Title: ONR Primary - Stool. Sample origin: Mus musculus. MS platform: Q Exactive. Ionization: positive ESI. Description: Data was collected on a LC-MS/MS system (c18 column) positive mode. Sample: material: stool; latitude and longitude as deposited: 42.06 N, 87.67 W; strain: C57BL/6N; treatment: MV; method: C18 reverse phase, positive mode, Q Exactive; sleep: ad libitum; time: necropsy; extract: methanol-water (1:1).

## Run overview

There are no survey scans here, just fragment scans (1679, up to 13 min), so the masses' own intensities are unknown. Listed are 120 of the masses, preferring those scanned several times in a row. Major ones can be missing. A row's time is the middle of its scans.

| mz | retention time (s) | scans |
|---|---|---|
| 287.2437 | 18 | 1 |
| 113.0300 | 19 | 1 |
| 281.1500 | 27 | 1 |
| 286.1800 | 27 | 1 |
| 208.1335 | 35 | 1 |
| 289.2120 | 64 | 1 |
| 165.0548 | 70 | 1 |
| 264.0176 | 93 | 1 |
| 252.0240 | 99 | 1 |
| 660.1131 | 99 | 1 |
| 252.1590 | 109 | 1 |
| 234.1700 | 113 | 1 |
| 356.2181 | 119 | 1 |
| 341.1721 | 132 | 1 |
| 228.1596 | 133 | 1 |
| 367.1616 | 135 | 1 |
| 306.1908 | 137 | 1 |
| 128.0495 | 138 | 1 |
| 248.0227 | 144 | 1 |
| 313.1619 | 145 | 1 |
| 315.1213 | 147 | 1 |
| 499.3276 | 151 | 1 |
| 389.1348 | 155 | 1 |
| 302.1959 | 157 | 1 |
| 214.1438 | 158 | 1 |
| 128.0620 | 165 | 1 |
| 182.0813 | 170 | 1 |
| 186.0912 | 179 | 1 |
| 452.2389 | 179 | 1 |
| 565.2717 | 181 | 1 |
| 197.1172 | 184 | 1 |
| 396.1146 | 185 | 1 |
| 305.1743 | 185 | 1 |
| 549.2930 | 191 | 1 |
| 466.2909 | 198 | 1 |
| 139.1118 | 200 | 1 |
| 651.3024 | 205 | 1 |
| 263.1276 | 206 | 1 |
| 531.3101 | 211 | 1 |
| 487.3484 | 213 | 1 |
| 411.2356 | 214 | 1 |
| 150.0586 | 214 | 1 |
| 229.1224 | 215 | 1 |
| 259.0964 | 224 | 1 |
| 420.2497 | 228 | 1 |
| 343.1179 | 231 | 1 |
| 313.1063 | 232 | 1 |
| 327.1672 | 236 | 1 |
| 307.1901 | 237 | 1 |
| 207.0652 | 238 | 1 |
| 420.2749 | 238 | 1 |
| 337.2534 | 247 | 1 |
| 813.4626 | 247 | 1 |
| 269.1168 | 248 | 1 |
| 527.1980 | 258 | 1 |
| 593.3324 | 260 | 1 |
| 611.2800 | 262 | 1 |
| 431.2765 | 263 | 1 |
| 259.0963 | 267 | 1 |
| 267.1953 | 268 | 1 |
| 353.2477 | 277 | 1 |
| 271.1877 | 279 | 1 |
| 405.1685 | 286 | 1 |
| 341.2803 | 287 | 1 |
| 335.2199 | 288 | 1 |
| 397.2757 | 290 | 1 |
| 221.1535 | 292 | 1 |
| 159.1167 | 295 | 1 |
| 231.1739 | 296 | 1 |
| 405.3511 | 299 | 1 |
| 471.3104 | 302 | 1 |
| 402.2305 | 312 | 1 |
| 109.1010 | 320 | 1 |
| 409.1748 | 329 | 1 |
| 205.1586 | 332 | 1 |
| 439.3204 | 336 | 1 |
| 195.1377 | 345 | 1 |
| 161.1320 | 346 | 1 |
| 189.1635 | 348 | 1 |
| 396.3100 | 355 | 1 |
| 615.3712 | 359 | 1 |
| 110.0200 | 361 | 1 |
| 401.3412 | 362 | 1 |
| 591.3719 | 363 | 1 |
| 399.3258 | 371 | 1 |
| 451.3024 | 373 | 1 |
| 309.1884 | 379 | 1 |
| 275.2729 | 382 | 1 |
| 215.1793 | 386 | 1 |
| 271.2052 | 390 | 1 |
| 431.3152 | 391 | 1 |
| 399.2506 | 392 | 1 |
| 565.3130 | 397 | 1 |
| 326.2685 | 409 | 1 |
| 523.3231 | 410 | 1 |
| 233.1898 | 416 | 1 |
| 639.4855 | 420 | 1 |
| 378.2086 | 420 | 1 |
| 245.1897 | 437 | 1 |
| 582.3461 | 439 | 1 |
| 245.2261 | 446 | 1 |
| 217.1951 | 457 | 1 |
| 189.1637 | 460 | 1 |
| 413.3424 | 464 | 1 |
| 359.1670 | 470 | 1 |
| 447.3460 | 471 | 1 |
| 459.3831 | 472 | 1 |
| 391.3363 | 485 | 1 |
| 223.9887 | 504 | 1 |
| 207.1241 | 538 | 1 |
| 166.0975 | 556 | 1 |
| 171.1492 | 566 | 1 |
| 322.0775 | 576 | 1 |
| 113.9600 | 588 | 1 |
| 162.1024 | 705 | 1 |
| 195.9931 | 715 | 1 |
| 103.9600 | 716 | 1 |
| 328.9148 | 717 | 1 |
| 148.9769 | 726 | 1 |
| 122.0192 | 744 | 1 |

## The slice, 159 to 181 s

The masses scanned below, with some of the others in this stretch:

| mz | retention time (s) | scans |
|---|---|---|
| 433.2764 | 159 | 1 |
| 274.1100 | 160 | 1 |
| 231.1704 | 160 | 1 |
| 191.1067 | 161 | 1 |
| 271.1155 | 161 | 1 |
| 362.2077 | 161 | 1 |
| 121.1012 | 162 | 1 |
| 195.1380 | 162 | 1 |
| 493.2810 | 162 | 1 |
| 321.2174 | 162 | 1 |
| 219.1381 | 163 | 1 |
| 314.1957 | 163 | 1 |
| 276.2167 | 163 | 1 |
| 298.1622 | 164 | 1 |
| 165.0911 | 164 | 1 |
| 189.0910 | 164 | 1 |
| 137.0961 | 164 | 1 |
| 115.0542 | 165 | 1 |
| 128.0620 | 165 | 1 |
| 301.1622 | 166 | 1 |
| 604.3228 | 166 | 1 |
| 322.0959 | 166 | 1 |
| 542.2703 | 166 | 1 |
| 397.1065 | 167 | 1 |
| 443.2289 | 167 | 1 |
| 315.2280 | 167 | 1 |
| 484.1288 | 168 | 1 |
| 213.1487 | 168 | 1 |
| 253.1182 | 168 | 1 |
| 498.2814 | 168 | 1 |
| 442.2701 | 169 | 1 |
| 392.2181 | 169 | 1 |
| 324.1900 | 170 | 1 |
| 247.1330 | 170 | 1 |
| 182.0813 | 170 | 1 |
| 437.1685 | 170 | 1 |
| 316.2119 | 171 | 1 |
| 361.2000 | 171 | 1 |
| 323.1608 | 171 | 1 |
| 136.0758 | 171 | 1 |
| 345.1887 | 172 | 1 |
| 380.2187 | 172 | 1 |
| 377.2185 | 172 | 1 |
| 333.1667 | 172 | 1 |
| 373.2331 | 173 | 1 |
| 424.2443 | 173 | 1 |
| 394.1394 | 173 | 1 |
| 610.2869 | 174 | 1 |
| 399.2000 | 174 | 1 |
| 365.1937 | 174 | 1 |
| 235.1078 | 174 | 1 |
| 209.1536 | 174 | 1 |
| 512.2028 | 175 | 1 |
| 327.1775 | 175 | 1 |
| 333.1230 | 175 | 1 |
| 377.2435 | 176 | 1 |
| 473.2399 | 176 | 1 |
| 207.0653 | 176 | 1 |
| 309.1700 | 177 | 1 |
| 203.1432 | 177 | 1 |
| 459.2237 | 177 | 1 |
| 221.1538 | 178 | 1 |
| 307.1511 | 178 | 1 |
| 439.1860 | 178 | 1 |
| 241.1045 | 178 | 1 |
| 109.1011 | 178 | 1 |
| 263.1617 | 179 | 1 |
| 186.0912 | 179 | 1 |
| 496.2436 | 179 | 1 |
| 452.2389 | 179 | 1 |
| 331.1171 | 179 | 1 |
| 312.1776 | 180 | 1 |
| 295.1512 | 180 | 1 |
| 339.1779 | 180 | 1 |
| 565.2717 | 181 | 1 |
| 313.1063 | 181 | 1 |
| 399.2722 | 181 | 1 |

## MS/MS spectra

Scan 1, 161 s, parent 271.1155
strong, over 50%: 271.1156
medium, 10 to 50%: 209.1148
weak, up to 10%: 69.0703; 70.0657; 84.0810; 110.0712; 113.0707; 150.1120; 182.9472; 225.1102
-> Losses from the precursor: CH2O2 to 225.1102. Small ions: 150.1120 C6H16NO3+, 113.0707 C5H9N2O+, 110.0712 C5H8N3+, 84.0810 C5H10N+, 70.0657 C4H8N+, 69.0703 C5H9+. Candidate ion formulas, none certain: C9H15N6O4+, score 0.17. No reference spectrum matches.

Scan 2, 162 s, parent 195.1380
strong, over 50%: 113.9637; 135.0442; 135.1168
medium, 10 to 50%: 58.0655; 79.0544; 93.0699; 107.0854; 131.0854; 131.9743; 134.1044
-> C12H19O2+; most likely C12H18O2 as [M+H]+. No structure assigned.

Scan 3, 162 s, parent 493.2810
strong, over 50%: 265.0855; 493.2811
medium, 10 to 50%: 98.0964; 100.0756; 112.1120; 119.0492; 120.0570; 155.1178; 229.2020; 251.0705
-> [M+H]+ of C28H36N4O4; a weak lead is O=C1C2c3cc(ccc3OC2c2ccc(O)cc2)C2CC(O)=NCCCN1CCCCNCCCN2 or something close to it.
Possible structures for C28H36N4O4 [M+H]+ (probability):
- O=C1C2c3cc(ccc3OC2c2ccc(O)cc2)C2CC(O)=NCCCN1CCCCNCCCN2 0.35
- O=C1CC2NCCCNCCCCN(CCCN1)C(=O)C=Cc1ccc(O)c(c1)Oc1ccc2cc1 0.12
- O=C1CC2NCCCNCCCCN(CCCN1)C(=O)C1c3c(cccc32)OC1c1ccc(O)cc1 0.11
- O=C1CC2NCCCCNCCCN(CCCN1)C(=O)C1c3cc2ccc3OC1c1ccc(O)cc1 0.06
- other 0.36
Peak formulas, by exact mass:
- m/z 98.0964 C6H12N+
- m/z 100.0756 C5H10NO+
- m/z 112.1120 C7H14N+
- m/z 119.0492 C8H7O+
- m/z 120.0570 C8H8O+•
- m/z 155.1178 C8H15N2O+
- m/z 229.2020 C11H25N4O+
- m/z 251.0705 C16H11O3+
- m/z 265.0855 C17H13O3+
- m/z 493.2811 C28H37N4O4+ (precursor)

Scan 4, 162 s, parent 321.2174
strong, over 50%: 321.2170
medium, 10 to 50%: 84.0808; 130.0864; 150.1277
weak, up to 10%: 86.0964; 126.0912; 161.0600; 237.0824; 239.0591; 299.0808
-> Tentative composition C18H29N2O3+. This ion alone may not settle the call.
Peak formulas, by exact mass:
- m/z 84.0808 C5H10N+
- m/z 86.0964 C5H12N+
- m/z 126.0912 C7H12NO+
- m/z 130.0864 C6H12NO2+
- m/z 150.1277 C10H16N+
- m/z 161.0600 C10H9O2+
- m/z 321.2170 C18H29N2O3+ (precursor)

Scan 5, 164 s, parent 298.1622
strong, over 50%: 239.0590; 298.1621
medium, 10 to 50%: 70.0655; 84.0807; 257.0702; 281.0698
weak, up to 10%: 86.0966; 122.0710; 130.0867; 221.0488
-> Tentative composition C13H25NNaO5+. This ion alone may not settle the call.

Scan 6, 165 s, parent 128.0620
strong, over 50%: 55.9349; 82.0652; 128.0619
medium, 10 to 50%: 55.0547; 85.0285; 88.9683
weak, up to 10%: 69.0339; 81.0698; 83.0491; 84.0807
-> Reads as inorganic or metal-containing ion. This scan alone may not settle the call.

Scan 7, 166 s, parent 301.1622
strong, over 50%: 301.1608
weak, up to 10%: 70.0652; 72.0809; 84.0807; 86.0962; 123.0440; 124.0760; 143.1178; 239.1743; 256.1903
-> Small ions: 143.1178 C7H15N2O+, 124.0760 C7H10NO+, 86.0962 C5H12N+, 84.0807 C5H10N+, 72.0809 C4H10N+, 70.0652 C4H8N+. No formula scored well. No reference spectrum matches.

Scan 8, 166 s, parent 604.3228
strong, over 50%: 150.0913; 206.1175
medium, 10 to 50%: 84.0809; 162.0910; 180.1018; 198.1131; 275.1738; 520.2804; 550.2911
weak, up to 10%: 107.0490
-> Tentative composition C31H46N3O9+.
Possible structures for C31H45N3O9 [M+H]+ (probability):
- O=C(CCc1ccc(O)cc1)NCCCN(CCCCNCC(=O)C(O)C(O)C(O)CO)C(=O)CCc1ccc(O)cc1 (in silico) 0.14
- other 0.86
Peak formulas, by exact mass:
- m/z 84.0809 C5H10N+
- m/z 107.0490 C7H7O+
- m/z 150.0913 C9H12NO+
- m/z 162.0910 C10H12NO+
- m/z 180.1018 C10H14NO2+
- m/z 198.1131 C10H16NO3+
- m/z 206.1175 C12H16NO2+
- m/z 520.2804 C30H38N3O5+
- m/z 550.2911 C31H40N3O6+

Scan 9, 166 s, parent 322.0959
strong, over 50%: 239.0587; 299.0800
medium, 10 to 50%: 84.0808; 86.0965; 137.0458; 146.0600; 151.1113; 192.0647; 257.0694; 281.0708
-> Small ions: 137.0458 C5H5N4O+, 86.0965 C5H12N+, 84.0808 C5H10N+. No formula scored well. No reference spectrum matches.

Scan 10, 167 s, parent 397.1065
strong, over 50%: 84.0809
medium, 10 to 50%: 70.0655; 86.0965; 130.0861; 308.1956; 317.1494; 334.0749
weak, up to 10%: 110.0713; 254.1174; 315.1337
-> Losses from the precursor: SO3 to 317.1494. Small ions: 130.0861 C6H12NO2+, 110.0713 C5H8N3+, 86.0965 C5H12N+, 84.0809 C5H10N+, 70.0655 C4H8N+. No formula scored well. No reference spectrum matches.

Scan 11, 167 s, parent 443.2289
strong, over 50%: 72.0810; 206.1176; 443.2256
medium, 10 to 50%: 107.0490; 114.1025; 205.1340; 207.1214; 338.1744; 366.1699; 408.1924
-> Losses from the precursor: H2O + NH3 to 408.1924. Small ions: 114.1025 C5H12N3+, 107.0490 C7H7O+, 72.0810 C4H10N+. Candidate ion formulas, none certain: C23H31N4O5+, score 0.37. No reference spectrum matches.

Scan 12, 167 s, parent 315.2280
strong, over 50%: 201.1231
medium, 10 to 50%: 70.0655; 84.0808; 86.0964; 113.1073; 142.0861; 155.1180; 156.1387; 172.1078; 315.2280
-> C16H31N2O4+; most likely C16H30N2O4 as [M+H]+. No structure assigned.
Peak formulas, by exact mass:
- m/z 70.0655 C4H8N+
- m/z 84.0808 C5H10N+
- m/z 86.0964 C5H12N+
- m/z 113.1073 C6H13N2+
- m/z 142.0861 C7H12NO2+
- m/z 155.1180 C8H15N2O+
- m/z 156.1387 C9H18NO+
- m/z 201.1231 C9H17N2O3+
- m/z 315.2280 C16H31N2O4+ (precursor)

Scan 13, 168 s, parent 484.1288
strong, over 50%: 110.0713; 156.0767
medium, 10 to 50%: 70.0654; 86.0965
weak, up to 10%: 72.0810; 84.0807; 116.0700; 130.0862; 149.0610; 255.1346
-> Small ions: 156.0767 C6H10N3O2+, 110.0713 C5H8N3+, 86.0965 C5H12N+, 84.0807 C5H10N+, 70.0654 C4H8N+. No formula scored well. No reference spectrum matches.

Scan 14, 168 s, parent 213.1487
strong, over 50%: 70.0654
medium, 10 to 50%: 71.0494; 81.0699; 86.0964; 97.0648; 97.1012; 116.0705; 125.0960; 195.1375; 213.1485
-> Losses from the precursor: H2O to 195.1375. Small ions: 125.0960 C8H13O+, 97.1012 C7H13+, 97.0648 C6H9O+, 81.0699 C6H9+, 71.0494 C4H7O+. No formula scored well. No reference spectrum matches.

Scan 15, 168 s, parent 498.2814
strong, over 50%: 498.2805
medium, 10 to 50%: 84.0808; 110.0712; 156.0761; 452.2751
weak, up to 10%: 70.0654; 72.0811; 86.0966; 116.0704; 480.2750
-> Tentative composition C24H40N3O8+. Class: Carboxylic acids and derivatives. This scan alone may not settle the call.
Peak formulas, by exact mass:
- m/z 70.0654 C4H8N+
- m/z 72.0811 C4H10N+
- m/z 84.0808 C5H10N+
- m/z 86.0966 C5H12N+
- m/z 110.0712 C5H8N3+
- m/z 116.0704 C5H10NO2+
- m/z 156.0761 C6H10N3O2+
- m/z 452.2751 C23H38N3O6+
- m/z 498.2805 C24H40N3O8+ (precursor)

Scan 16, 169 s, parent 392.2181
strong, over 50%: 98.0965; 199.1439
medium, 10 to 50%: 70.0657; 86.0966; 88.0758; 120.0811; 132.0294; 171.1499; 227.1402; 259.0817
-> Tentative composition C20H30N3O5+. This scan alone may not settle the call.
Possible structures for C20H29N3O5 [M+H]+ (probability):
- Tyr-Pro-Ile, CCC(C)C(NC(=O)C1CCCN1C(=O)C(N)Cc1ccc(O)cc1)C(=O)O 0.12
- Tyr-Pro-Leu, CC(C)CC(NC(=O)C1CCCN1C(=O)C(N)Cc1ccc(O)cc1)C(=O)O 0.11
- other 0.77
Peak formulas, by exact mass:
- m/z 70.0657 C4H8N+
- m/z 86.0966 C5H12N+
- m/z 88.0758 C4H10NO+
- m/z 98.0965 C6H12N+
- m/z 120.0811 C8H10N+
- m/z 132.0294 C4H6NO4+
- m/z 171.1499 C9H19N2O+
- m/z 199.1439 C10H19N2O2+

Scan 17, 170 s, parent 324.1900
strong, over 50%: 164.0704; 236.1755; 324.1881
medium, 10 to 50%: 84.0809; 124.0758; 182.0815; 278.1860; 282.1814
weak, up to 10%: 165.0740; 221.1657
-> Tentative composition C14H27N3NaO4+. This scan alone may not settle the call.
Peak formulas, by exact mass:
- m/z 84.0809 C5H10N+
- m/z 124.0758 C7H10NO+
- m/z 164.0704 C9H10NO2+
- m/z 182.0815 C9H12NO3+
- m/z 221.1657 C13H21N2O+
- m/z 236.1755 C13H22N3O+
- m/z 282.1814 C14H24N3O3+
- m/z 324.1881 C14H27N3NaO4+ (precursor)

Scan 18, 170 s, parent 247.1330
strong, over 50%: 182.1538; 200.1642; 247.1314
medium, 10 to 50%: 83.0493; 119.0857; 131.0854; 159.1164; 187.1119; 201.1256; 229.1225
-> Losses from the precursor: H2O to 229.1225, C2H4O2 to 187.1119. Small ions: 159.1164 C12H15+, 131.0854 C10H11+, 119.0857 C9H11+, 83.0493 C5H7O+. No formula scored well. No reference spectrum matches.

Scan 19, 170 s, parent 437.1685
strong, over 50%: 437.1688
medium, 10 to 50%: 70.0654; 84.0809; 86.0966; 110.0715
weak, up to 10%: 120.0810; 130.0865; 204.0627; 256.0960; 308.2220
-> Tentative composition C22H26N2NaO6+. This scan alone may not settle the call.
Peak formulas, by exact mass:
- m/z 70.0654 C4H8N+
- m/z 84.0809 C5H10N+
- m/z 86.0966 C5H12N+
- m/z 120.0810 C8H10N+
- m/z 130.0865 C6H12NO2+
- m/z 204.0627 C9H11NNaO3+
- m/z 256.0960 C15H14NO3+
- m/z 437.1688 C22H26N2NaO6+ (precursor)

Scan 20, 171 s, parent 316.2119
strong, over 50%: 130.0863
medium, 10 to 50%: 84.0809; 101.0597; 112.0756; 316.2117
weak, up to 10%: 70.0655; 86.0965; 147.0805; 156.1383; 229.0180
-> C16H30NO5+; most likely C16H29NO5 as [M+H]+. No structure assigned.
Peak formulas, by exact mass:
- m/z 70.0655 C4H8N+
- m/z 84.0809 C5H10N+
- m/z 86.0965 C5H12N+
- m/z 101.0597 C5H9O2+
- m/z 112.0756 C6H10NO+
- m/z 130.0863 C6H12NO2+
- m/z 316.2117 C16H30NO5+ (precursor)

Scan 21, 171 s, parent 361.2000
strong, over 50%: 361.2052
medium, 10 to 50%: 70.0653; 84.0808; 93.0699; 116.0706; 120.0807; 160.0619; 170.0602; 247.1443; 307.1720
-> Small ions: 160.0619 C7H6N5+, 120.0807 C8H10N+, 116.0706 C5H10NO2+, 93.0699 C7H9+, 84.0808 C5H10N+, 70.0653 C4H8N+. No formula scored well. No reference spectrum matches.

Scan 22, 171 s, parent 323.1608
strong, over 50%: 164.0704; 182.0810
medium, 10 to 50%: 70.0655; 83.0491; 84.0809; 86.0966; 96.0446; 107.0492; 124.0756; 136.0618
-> Tentative composition C16H23N2O5+. This spectrum alone may not be enough to confirm it.
Peak formulas, by exact mass:
- m/z 70.0655 C4H8N+
- m/z 83.0491 C5H7O+
- m/z 84.0809 C5H10N+
- m/z 86.0966 C5H12N+
- m/z 96.0446 C5H6NO+
- m/z 107.0492 C7H7O+
- m/z 124.0756 C7H10NO+
- m/z 164.0704 C9H10NO2+
- m/z 182.0810 C9H12NO3+

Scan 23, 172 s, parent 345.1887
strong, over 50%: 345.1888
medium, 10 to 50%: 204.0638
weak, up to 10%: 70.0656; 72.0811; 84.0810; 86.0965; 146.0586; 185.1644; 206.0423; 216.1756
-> Small ions: 86.0965 C5H12N+, 84.0810 C5H10N+, 72.0811 C4H10N+, 70.0656 C4H8N+. No formula scored well. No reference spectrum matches.

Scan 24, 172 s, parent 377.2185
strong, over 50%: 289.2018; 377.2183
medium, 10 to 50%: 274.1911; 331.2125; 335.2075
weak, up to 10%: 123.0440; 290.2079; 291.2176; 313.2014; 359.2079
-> Losses from the precursor: C2H2O to 335.2075, CH2O2 to 331.2125. Candidate ion formulas, none certain: C19H29N4O4+, score 0.54. If right, neutral C19H28N4O4, [M+H]+. Assuming C19H29N4O4+: fragment formulas: 359.2079 C19H27N4O3+, 335.2075 C17H27N4O3+, 331.2125 C18H27N4O2+, 291.2176 C16H27N4O+, 289.2018 C16H25N4O+, 274.1911 C16H24N3O+, 123.0440 C7H7O2+. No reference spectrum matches.

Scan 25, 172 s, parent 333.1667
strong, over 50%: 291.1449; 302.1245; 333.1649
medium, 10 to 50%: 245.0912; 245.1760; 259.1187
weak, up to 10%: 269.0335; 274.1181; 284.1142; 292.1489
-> Losses from the precursor: CH5N to 302.1245. No formula scored well. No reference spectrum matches.

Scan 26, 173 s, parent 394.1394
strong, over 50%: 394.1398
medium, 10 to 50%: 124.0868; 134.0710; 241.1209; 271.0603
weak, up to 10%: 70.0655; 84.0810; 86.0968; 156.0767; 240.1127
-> Candidate ion formulas, none certain: C21H20N3O5+, score 0.83. If right, neutral C21H19N3O5, [M+H]+. Assuming C21H20N3O5+: assigned ions: 271.0603 C15H11O5+, 240.1127 C14H14N3O+, 156.0767 C6H10N3O2+, 134.0710 C7H8N3+, 124.0868 C6H10N3+, 86.0968 C5H12N+, 84.0810 C5H10N+, 70.0655 C4H8N+. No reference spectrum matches.

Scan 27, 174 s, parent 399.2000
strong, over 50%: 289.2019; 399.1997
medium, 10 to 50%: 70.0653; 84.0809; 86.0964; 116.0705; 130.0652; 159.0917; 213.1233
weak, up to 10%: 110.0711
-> Small ions: 159.0917 C10H11N2+, 130.0652 C9H8N+, 116.0705 C5H10NO2+, 110.0711 C5H8N3+, 86.0964 C5H12N+, 84.0809 C5H10N+, 70.0653 C4H8N+. No formula scored well. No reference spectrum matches.

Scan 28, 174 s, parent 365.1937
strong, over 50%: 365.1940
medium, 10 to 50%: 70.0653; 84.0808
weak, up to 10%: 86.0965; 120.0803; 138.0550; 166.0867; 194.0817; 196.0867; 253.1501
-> Small ions: 166.0867 C9H12NO2+, 138.0550 C7H8NO2+, 120.0803 C8H10N+, 86.0965 C5H12N+, 84.0808 C5H10N+, 70.0653 C4H8N+. No formula scored well. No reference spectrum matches.

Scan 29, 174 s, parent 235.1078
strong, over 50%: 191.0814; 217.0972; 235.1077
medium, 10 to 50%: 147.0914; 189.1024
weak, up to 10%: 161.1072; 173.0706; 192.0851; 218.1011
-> Tentatively 4-(2-hydroxyethyl)-6,7-dimethyl-1H-quinoxaline-2,3-dione, Cc1cc2[nH]c(=O)c(=O)n(CCO)c2cc1C (C12H14N2O3, [M+H]+).
Possible structures for C12H14N2O3 [M+H]+ (probability):
- 4-(2-hydroxyethyl)-6,7-dimethyl-1H-quinoxaline-2,3-dione, Cc1cc2[nH]c(=O)c(=O)n(CCO)c2cc1C 0.56
- other 0.44
Peak formulas, by exact mass:
- m/z 147.0914 C9H11N2+
- m/z 161.1072 C10H13N2+
- m/z 173.0706 C10H9N2O+
- m/z 189.1024 C11H13N2O+
- m/z 191.0814 C10H11N2O2+
- m/z 217.0972 C12H13N2O2+
- m/z 235.1077 C12H15N2O3+ (precursor)

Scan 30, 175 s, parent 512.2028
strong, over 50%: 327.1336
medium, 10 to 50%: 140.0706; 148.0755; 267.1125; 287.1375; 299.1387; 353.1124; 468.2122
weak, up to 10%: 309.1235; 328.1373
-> Tentative composition C26H30N3O8+.
Peak formulas, by exact mass:
- m/z 140.0706 C7H10NO2+
- m/z 148.0755 C9H10NO+
- m/z 267.1125 C16H15N2O2+
- m/z 287.1375 C13H21NO6+•
- m/z 299.1387 C17H19N2O3+
- m/z 309.1235 C18H17N2O3+
- m/z 327.1336 C18H19N2O4+
- m/z 353.1124 C19H17N2O5+
- m/z 468.2122 C25H30N3O6+

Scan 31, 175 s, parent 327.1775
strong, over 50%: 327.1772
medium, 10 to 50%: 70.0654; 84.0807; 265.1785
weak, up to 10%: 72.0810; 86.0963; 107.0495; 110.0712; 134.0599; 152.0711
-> Small ions: 110.0712 C5H8N3+, 107.0495 C7H7O+, 86.0963 C5H12N+, 84.0807 C5H10N+, 72.0810 C4H10N+, 70.0654 C4H8N+. No formula scored well. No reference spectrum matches.

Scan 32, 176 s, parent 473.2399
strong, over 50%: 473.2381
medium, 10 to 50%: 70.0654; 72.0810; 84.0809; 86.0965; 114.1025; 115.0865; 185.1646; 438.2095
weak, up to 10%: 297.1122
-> C24H33N4O6+; most likely C24H32N4O6 as [M+H]+. No structure assigned. This scan alone may not settle the call.
Peak formulas, by exact mass:
- m/z 70.0654 C4H8N+
- m/z 72.0810 C4H10N+
- m/z 84.0809 C5H10N+
- m/z 86.0965 C5H12N+
- m/z 114.1025 C5H12N3+
- m/z 115.0865 C5H11N2O+
- m/z 185.1646 C10H21N2O+
- m/z 297.1122 C18H17O4+
- m/z 473.2381 C24H33N4O6+ (precursor)

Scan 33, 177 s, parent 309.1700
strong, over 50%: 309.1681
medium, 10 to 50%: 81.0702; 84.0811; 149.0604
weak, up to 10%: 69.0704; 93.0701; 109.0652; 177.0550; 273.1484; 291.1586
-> Losses from the precursor: H2O to 291.1586, 2 H2O to 273.1484. Small ions: 109.0652 C7H9O+, 93.0701 C7H9+, 84.0811 C5H10N+, 81.0702 C6H9+, 69.0704 C5H9+. No formula scored well. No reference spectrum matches.

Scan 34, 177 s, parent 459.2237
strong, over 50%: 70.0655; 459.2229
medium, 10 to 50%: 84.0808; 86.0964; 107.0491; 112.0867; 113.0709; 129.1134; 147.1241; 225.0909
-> C23H31N4O6+; most likely C23H30N4O6 as [M+H]+. No structure assigned.
Peak formulas, by exact mass:
- m/z 70.0655 C4H8N+
- m/z 84.0808 C5H10N+
- m/z 86.0964 C5H12N+
- m/z 107.0491 C7H7O+
- m/z 112.0867 C5H10N3+
- m/z 113.0709 C5H9N2O+
- m/z 129.1134 C5H13N4+
- m/z 147.1241 C5H15N4O+
- m/z 225.0909 C15H13O2+
- m/z 459.2229 C23H31N4O6+ (precursor)

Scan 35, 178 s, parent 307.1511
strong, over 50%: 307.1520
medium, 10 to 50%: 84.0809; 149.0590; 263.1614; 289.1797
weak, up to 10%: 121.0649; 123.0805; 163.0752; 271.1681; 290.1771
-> Losses from the precursor: CO2 to 263.1614. Small ions: 123.0805 C8H11O+, 121.0649 C8H9O+, 84.0809 C5H10N+. No formula scored well. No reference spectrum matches.

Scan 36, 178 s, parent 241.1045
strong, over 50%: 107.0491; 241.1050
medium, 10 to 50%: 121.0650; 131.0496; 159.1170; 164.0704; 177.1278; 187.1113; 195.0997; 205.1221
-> Tentative composition C10H18NaO5+. This ion alone may not settle the call.
Peak formulas, by exact mass:
- m/z 107.0491 C7H7O+
- m/z 121.0650 C8H9O+
- m/z 131.0496 C9H7O+
- m/z 195.0997 C9H16NaO3+
- m/z 241.1050 C10H18NaO5+ (precursor)

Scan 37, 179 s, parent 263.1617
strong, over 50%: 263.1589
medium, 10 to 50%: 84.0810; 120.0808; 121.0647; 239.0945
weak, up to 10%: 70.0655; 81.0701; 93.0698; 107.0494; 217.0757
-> Small ions: 93.0698 C7H9+, 84.0810 C5H10N+, 81.0701 C6H9+, 70.0655 C4H8N+. No formula scored well. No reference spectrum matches.

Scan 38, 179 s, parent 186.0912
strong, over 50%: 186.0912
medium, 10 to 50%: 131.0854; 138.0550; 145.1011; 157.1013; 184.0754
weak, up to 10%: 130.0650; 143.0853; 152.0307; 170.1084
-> Losses from the precursor: HNCO to 143.0853. Small ions: 143.0853 C11H11+, 131.0854 C10H11+, 130.0650 C9H8N+. No formula scored well. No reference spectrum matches.

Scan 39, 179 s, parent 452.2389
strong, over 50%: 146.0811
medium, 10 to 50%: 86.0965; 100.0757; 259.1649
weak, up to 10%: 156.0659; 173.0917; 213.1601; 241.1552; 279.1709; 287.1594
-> C22H34N3O7+; most likely C22H33N3O7 as [M+H]+. No structure assigned.
Peak formulas, by exact mass:
- m/z 86.0965 C5H12N+
- m/z 100.0757 C5H10NO+
- m/z 146.0811 C6H12NO3+
- m/z 156.0659 C7H10NO3+
- m/z 173.0917 C7H13N2O3+
- m/z 213.1601 C11H21N2O2+
- m/z 241.1552 C12H21N2O3+
- m/z 259.1649 C12H23N2O4+
- m/z 287.1594 C13H23N2O5+

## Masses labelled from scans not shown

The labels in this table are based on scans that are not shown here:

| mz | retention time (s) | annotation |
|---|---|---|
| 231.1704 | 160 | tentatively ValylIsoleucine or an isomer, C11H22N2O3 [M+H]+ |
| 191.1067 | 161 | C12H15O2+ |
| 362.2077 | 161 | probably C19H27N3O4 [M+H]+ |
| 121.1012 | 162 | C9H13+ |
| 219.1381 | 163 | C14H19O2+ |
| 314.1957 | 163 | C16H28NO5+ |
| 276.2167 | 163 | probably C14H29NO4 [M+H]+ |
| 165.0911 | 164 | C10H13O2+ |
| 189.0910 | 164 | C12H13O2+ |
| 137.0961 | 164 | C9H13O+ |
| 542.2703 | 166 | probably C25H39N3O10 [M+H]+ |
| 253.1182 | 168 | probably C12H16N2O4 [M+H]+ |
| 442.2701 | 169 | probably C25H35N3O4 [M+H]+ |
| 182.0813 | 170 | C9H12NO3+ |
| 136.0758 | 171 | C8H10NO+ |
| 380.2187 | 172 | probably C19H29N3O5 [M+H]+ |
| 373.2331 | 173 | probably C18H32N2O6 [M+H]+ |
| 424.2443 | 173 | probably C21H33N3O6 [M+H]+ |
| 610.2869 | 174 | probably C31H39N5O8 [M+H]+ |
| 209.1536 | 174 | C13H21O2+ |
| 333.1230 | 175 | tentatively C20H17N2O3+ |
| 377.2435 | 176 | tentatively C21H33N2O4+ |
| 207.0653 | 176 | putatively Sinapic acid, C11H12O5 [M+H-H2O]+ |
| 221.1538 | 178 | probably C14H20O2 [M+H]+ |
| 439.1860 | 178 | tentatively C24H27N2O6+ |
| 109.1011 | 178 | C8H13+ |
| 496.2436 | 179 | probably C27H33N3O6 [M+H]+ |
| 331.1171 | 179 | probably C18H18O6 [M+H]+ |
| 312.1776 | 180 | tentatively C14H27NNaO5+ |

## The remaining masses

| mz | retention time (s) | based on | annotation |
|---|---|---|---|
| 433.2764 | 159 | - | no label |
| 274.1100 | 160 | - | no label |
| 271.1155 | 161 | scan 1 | no label |
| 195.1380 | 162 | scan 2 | probably C12H18O2 [M+H]+ |
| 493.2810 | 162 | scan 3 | tentatively O=C1C2c3cc(ccc3OC2c2ccc(O)cc2)C2CC(O)=NCCCN1CCCCNCCCN2 or an isomer, C28H36N4O4 [M+H]+ |
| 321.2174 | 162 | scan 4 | tentatively C18H29N2O3+ |
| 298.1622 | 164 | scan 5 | tentatively C13H25NNaO5+ |
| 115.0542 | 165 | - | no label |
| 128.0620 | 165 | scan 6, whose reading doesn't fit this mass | no label |
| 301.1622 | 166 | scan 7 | no label |
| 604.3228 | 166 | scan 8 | tentatively C31H46N3O9+ |
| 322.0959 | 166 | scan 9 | no label |
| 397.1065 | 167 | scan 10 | no label |
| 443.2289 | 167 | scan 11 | no label |
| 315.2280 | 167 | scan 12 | probably C16H30N2O4 [M+H]+ |
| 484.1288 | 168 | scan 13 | no label |
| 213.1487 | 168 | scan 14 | no label |
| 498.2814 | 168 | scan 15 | tentatively C24H40N3O8+ |
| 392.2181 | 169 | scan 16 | tentatively C20H30N3O5+ |
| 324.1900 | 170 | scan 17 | tentatively C14H27N3NaO4+ |
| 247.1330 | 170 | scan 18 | no label |
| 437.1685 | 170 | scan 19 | tentatively C22H26N2NaO6+ |
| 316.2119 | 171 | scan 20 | probably C16H29NO5 [M+H]+ |
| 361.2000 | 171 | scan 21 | no label |
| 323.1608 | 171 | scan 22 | tentatively C16H23N2O5+ |
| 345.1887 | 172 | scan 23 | no label |
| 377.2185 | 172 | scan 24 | no label |
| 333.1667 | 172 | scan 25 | no label |
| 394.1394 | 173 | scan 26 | no label |
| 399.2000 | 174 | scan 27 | no label |
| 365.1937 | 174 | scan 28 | no label |
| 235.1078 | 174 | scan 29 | tentatively 4-(2-hydroxyethyl)-6,7-dimethyl-1H-quinoxaline-2,3-dione, C12H14N2O3 [M+H]+ |
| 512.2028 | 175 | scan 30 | tentatively C26H30N3O8+ |
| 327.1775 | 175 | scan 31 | no label |
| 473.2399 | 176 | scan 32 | probably C24H32N4O6 [M+H]+ |
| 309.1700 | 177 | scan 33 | no label |
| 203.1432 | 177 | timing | probably [M+H-H2O]+ of the molecule that gives 221.1538 (C14H20O2) |
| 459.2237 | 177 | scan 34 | probably C23H30N4O6 [M+H]+ |
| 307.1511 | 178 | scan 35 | no label |
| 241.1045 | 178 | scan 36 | tentatively C10H18NaO5+ |
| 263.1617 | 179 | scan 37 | no label |
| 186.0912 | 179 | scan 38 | no label |
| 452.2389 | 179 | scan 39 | probably C22H33N3O7 [M+H]+ |
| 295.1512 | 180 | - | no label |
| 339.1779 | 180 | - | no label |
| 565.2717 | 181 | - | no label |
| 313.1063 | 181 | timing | probably [M+H-H2O]+ of the molecule that gives 331.1171 (C18H18O6) |
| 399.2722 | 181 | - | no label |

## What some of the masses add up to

- At 178 s, 2 masses probably come from one molecule, C14H20O2: 221.1538 [M+H]+ and 203.1432 [M+H-H2O]+.
- At 179 s, 2 masses probably come from one molecule, C18H18O6: 331.1171 [M+H]+ and 313.1063 [M+H-H2O]+.